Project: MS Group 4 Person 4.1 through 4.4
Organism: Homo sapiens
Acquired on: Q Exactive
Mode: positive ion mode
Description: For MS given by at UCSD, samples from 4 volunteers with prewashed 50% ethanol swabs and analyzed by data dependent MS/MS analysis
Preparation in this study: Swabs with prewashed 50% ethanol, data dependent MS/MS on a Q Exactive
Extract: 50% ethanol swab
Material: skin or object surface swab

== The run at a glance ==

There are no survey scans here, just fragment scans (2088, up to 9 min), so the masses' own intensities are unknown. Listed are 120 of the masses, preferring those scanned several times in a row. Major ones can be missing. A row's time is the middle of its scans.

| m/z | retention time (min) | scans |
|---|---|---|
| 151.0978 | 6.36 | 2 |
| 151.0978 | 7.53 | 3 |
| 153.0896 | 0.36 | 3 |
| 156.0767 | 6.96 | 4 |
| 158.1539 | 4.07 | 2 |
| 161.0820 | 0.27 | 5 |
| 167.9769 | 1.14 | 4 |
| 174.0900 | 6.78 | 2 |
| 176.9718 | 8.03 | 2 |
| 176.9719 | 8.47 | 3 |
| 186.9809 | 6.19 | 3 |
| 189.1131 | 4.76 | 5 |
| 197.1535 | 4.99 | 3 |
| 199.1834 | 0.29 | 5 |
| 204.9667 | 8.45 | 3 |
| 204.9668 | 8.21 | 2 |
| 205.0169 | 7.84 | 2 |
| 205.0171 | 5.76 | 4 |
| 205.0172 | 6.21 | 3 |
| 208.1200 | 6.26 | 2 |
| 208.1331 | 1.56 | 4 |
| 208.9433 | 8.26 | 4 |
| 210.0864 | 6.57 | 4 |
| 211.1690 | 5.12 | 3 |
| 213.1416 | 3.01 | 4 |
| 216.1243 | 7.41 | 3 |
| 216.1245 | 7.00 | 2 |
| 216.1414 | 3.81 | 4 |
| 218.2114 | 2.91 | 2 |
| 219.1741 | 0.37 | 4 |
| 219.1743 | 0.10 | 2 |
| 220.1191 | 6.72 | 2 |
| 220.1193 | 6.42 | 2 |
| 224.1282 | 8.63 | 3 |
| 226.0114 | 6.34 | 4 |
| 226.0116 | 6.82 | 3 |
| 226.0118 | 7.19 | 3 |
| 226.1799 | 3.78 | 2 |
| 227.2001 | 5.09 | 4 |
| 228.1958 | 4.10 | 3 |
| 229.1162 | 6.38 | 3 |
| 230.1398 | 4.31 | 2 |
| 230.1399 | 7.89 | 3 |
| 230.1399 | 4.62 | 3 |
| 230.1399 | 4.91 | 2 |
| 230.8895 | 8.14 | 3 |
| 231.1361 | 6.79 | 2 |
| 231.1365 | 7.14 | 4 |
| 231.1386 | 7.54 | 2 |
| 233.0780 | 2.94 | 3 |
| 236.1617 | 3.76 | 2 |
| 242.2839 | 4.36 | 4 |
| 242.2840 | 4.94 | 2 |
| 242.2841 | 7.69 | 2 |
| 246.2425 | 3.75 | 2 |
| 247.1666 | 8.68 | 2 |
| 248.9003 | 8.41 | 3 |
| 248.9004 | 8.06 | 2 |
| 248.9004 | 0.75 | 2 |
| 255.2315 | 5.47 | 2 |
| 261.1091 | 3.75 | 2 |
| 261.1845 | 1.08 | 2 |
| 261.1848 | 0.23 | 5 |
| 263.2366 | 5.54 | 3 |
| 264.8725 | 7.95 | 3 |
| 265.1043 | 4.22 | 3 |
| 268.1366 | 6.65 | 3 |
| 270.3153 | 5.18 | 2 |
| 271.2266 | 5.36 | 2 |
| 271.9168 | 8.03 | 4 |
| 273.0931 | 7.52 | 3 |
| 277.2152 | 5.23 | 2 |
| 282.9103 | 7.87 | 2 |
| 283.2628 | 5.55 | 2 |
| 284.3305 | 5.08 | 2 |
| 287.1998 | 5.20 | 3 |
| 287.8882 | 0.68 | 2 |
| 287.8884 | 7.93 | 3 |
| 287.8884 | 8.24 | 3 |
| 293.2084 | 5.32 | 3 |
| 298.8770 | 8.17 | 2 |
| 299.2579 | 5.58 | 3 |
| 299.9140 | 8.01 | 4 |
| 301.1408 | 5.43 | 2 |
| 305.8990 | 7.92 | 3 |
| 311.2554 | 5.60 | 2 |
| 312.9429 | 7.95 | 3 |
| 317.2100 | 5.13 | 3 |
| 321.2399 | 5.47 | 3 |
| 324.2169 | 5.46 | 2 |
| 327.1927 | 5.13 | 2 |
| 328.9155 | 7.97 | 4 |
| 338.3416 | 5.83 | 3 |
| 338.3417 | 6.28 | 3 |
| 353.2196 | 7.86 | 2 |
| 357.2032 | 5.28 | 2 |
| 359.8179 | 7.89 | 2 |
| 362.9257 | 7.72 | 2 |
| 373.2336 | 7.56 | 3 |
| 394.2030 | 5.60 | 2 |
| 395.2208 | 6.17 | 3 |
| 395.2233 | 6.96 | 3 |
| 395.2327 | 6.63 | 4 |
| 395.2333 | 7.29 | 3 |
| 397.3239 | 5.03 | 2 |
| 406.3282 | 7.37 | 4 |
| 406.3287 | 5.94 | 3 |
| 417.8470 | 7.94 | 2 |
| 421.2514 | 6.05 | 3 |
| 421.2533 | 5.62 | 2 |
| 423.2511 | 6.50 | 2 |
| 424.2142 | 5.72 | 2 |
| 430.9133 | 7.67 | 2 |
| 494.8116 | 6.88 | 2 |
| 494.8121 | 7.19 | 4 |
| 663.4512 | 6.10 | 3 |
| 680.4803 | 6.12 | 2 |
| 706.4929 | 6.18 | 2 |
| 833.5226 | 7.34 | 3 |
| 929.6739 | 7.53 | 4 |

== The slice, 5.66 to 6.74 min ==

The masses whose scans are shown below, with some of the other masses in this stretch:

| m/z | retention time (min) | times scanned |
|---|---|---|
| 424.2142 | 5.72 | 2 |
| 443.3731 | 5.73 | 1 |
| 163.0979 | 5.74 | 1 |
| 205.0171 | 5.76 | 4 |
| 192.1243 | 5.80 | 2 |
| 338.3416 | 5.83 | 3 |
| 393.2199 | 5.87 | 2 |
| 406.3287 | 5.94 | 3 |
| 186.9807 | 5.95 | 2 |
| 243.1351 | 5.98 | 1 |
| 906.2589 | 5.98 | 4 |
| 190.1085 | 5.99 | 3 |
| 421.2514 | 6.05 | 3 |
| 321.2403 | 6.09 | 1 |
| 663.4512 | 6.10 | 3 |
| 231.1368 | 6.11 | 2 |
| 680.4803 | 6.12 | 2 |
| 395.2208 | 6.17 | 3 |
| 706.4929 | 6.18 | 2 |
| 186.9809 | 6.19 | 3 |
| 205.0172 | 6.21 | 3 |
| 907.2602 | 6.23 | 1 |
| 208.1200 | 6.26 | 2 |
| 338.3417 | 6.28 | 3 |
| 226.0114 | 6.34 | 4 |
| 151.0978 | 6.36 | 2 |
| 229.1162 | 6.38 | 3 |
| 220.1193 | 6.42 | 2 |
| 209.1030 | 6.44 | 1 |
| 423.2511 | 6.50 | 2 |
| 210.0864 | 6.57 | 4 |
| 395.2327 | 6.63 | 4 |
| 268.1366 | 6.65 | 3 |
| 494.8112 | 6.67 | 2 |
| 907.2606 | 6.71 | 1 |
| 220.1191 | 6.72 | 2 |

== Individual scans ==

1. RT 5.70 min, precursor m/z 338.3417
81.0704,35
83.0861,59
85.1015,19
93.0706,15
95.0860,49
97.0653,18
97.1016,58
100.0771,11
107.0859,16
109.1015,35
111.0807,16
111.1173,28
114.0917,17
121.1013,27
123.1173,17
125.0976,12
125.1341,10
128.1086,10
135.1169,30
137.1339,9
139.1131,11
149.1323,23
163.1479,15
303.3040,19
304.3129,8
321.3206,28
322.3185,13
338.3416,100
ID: Composition C22H44NO+; not identified further.
Peak assignments:
338.3416 precursor
303.3040 C22H39+ (loss of H2O + NH3)
163.1479 C12H19+
149.1323 C11H17+
135.1169 C10H15+
123.1173 C9H15+
121.1013 C9H13+
114.0917 C6H12NO+
111.1173 C8H15+
111.0807 C7H11O+
109.1015 C8H13+
107.0859 C8H11+
97.1016 C7H13+
97.0653 C6H9O+
95.0860 C7H11+
93.0706 C7H9+
85.1015 C6H13+
83.0861 C6H11+
81.0704 C6H9+

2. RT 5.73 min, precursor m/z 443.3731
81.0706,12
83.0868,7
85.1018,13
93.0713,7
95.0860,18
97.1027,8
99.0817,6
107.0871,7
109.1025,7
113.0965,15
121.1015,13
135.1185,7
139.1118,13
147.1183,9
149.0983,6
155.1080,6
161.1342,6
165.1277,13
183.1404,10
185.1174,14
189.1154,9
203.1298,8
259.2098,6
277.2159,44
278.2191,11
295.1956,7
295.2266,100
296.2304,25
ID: Formula candidates: C26H51O5+, score 0.20. By mass alone: 165.1277 C11H17O+, 139.1118 C9H15O+, 121.1015 C9H13+, 113.0965 C7H13O+, 95.0860 C7H11+, 85.1018 C6H13+, 81.0706 C6H9+.

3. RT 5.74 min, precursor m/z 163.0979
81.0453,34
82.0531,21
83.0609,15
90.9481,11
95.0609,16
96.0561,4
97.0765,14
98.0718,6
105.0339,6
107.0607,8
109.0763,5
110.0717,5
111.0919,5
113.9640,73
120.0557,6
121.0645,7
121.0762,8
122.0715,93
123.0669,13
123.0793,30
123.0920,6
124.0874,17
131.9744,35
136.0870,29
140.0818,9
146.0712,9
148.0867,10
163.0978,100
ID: Composition C8H11N4+; not identified further.
Peak assignments:
163.0978 precursor
146.0712 C8H8N3+ (loss of NH3)
136.0870 C7H10N3+ (loss of HCN)
124.0874 C6H10N3+ (loss of C2HN)
123.0920 C7H11N2+ (loss of CN2)
123.0793 C6H9N3+•
123.0669 C5H7N4+ (loss of C3H4)
122.0715 C6H8N3+ (loss of C2H3N)
121.0762 C7H9N2+ (loss of CH2N2)
120.0557 C6H6N3+ (loss of C2H5N)
110.0717 C5H8N3+ (loss of C3H3N)
109.0763 C6H9N2+ (loss of C2H2N2)
107.0607 C6H7N2+ (loss of C2H4N2)
98.0718 C4H8N3+ (loss of C4H3N)
97.0765 C5H9N2+ (loss of C3H2N2)
96.0561 C4H6N3+ (loss of C4H5N)
95.0609 C5H7N2+ (loss of C3H4N2)
83.0609 C4H7N2+ (loss of C4H4N2)
81.0453 C4H5N2+ (loss of C4H6N2)

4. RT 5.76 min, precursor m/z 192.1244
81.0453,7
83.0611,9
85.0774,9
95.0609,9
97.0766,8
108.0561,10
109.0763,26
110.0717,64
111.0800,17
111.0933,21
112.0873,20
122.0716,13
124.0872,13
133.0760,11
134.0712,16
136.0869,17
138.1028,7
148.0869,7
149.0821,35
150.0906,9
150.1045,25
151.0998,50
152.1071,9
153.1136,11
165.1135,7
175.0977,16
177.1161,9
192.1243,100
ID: Composition C9H14N5+; not identified further.
Peak assignments:
192.1243 precursor
175.0977 C9H11N4+ (loss of NH3)
165.1135 C8H13N4+ (loss of HCN)
153.1136 C7H13N4+ (loss of C2HN)
150.0906 C7H10N4+•
149.0821 C7H9N4+ (loss of C2H5N)
148.0869 C8H10N3+ (loss of CH4N2)
138.1028 C7H12N3+ (loss of C2H2N2)
136.0869 C7H10N3+ (loss of C2H4N2)
134.0712 C7H8N3+ (loss of C2H6N2)
133.0760 C8H9N2+ (loss of CH5N3)
124.0872 C6H10N3+ (loss of C3H4N2)
122.0716 C6H8N3+ (loss of C3H6N2)
112.0873 C5H10N3+ (loss of C4H4N2)
110.0717 C5H8N3+ (loss of C4H6N2)
109.0763 C6H9N2+ (loss of C3H5N3)
108.0561 C5H6N3+ (loss of C4H8N2)
97.0766 C5H9N2+ (loss of C4H5N3)
95.0609 C5H7N2+ (loss of C4H7N3)
83.0611 C4H7N2+
81.0453 C4H5N2+

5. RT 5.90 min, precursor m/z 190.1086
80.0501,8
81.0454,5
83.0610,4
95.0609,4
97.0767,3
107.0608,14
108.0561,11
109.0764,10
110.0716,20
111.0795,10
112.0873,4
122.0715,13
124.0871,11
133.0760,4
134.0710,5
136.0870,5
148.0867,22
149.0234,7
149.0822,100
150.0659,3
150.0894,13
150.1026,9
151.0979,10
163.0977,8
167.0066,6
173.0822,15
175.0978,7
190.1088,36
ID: Composition C9H12N5+; not identified further.
Peak assignments:
190.1088 precursor
173.0822 C9H9N4+ (loss of NH3)
163.0977 C8H11N4+ (loss of HCN)
151.0979 C7H11N4+ (loss of C2HN)
150.1026 C8H12N3+ (loss of CN2)
150.0894 C7H10N4+•
149.0822 C7H9N4+ (loss of C2H3N)
148.0867 C8H10N3+ (loss of CH2N2)
136.0870 C7H10N3+ (loss of C2H2N2)
134.0710 C7H8N3+ (loss of C2H4N2)
124.0871 C6H10N3+ (loss of C3H2N2)
122.0715 C6H8N3+ (loss of C3H4N2)
112.0873 C5H10N3+ (loss of C4H2N2)
110.0716 C5H8N3+ (loss of C4H4N2)
109.0764 C6H9N2+ (loss of C3H3N3)
108.0561 C5H6N3+ (loss of C4H6N2)
107.0608 C6H7N2+ (loss of C3H5N3)
95.0609 C5H7N2+ (loss of C4H5N3)
83.0610 C4H7N2+
81.0454 C4H5N2+
80.0501 C5H6N+

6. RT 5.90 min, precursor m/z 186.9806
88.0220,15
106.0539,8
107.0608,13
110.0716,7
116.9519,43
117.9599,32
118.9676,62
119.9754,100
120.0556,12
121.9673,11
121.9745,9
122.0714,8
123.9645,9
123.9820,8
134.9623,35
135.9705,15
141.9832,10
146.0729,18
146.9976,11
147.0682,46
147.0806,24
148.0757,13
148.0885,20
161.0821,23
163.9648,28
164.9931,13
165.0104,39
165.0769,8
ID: Reads as inorganic or metal-containing ion. A better scan would help confirm this.

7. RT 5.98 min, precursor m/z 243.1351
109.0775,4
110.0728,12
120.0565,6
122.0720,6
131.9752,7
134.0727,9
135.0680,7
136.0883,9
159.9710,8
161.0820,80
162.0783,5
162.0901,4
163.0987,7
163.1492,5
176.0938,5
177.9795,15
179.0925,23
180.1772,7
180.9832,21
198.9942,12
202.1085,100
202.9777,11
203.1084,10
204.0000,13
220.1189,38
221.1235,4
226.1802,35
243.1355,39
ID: Composition C12H15N6+; not identified further. Another ion of the same compound would help confirm this.

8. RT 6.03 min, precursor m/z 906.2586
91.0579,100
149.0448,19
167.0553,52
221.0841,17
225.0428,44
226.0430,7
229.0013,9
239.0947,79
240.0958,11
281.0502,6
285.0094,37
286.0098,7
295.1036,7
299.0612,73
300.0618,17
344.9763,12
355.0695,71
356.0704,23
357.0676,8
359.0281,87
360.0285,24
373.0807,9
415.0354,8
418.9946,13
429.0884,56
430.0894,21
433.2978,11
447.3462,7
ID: Reads as siloxane background ion.

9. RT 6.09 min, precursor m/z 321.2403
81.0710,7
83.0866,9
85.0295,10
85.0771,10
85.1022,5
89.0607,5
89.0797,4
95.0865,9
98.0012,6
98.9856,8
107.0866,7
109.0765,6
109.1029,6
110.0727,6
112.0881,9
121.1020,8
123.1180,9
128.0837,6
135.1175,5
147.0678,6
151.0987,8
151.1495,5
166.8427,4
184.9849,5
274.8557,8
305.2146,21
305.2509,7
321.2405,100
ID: Ion formula probably C18H34NaO3+. Another ion of the same compound would help confirm this.

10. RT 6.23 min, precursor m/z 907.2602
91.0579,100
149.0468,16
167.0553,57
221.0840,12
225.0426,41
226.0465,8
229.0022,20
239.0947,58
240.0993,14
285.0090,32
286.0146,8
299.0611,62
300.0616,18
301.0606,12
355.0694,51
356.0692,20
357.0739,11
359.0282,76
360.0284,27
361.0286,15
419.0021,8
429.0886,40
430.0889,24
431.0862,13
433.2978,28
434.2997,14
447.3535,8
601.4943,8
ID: Reads as siloxane background ion.

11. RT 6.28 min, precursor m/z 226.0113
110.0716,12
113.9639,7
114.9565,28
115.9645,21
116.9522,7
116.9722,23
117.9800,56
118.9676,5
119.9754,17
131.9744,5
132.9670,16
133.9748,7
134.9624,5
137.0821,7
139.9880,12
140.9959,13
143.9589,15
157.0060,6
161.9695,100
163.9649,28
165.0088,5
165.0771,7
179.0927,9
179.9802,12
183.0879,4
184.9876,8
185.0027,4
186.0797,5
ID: Reads as inorganic or metal-containing ion.

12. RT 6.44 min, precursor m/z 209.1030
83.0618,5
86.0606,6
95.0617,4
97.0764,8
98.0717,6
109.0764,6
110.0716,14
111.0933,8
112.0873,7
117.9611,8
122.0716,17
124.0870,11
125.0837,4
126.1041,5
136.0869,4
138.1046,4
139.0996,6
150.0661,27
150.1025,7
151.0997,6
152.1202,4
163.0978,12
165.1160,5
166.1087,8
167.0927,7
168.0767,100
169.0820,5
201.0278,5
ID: Ion formula probably C9H13N4O2+.
Peak assignments:
168.0767 C7H10N3O2+ (loss of C2H3N)
167.0927 C7H11N4O+ (loss of C2H2O)
163.0978 C8H11N4+ (loss of CH2O2)
150.1025 C8H12N3+ (loss of CHNO2)
150.0661 C7H8N3O+ (loss of C2H5NO)
136.0869 C7H10N3+ (loss of C2H3NO2)
124.0870 C6H10N3+ (loss of C3H3NO2)
122.0716 C6H8N3+ (loss of C3H5NO2)
112.0873 C5H10N3+ (loss of C4H3NO2)
110.0716 C5H8N3+ (loss of C4H5NO2)
109.0764 C6H9N2+
98.0717 C4H8N3+
97.0764 C5H9N2+
86.0606 C4H8NO+

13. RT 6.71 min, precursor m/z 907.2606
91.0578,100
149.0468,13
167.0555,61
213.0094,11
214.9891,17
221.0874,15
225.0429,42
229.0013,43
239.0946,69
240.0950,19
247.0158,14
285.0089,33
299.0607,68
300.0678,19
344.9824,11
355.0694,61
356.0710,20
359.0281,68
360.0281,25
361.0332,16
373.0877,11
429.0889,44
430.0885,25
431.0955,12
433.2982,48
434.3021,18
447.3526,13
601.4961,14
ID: Reads as siloxane background ion.

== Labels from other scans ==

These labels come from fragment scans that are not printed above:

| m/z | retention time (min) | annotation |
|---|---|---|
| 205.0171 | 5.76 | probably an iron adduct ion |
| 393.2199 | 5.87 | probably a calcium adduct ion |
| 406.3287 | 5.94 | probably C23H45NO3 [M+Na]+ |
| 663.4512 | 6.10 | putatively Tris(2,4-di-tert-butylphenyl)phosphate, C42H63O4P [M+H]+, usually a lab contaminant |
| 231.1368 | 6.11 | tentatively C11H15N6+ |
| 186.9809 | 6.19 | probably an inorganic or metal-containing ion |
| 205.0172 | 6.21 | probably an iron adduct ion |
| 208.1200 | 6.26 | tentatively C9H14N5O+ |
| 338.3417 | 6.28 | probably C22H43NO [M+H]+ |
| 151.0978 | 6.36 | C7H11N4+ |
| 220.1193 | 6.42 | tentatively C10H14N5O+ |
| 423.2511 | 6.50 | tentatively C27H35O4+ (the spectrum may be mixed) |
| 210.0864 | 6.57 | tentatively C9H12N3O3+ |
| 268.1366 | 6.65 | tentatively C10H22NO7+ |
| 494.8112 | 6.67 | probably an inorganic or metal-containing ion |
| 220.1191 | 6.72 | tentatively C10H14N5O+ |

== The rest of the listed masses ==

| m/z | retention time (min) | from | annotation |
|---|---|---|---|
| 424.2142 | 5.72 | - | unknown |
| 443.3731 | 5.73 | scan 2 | unknown |
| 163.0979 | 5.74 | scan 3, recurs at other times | C8H11N4+ (perhaps background, or a peak's tail) |
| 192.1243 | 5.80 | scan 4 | C9H14N5+ |
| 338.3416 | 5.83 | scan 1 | C22H44NO+ |
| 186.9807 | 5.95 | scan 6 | probably an inorganic or metal-containing ion |
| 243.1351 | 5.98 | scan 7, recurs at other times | probably C12H15N6+ (perhaps background, or a peak's tail) |
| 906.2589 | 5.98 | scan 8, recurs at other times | probably a siloxane background ion (perhaps background, or a peak's tail) |
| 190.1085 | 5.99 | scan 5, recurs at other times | C9H12N5+ (perhaps background, or a peak's tail) |
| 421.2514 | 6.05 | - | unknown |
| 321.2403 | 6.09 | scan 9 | tentatively C18H34NaO3+ |
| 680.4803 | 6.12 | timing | probably [M+NH4]+ of the molecule that gives 663.4512 (putatively Tris(2,4-di-tert-butylphenyl)phosphate), usually a lab contaminant |
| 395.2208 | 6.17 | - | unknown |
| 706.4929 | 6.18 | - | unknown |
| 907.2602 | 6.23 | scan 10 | probably a siloxane background ion |
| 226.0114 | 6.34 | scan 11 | probably an inorganic or metal-containing ion |
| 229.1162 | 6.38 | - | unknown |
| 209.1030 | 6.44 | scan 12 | tentatively C9H13N4O2+ |
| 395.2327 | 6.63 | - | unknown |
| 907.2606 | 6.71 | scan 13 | probably a siloxane background ion |

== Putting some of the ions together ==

- At 6.10 min, 2 masses probably come from one molecule, putatively Tris(2,4-di-tert-butylphenyl)phosphate (C42H63O4P), usually a lab contaminant: 663.4512 [M+H]+ and 680.4803 [M+NH4]+.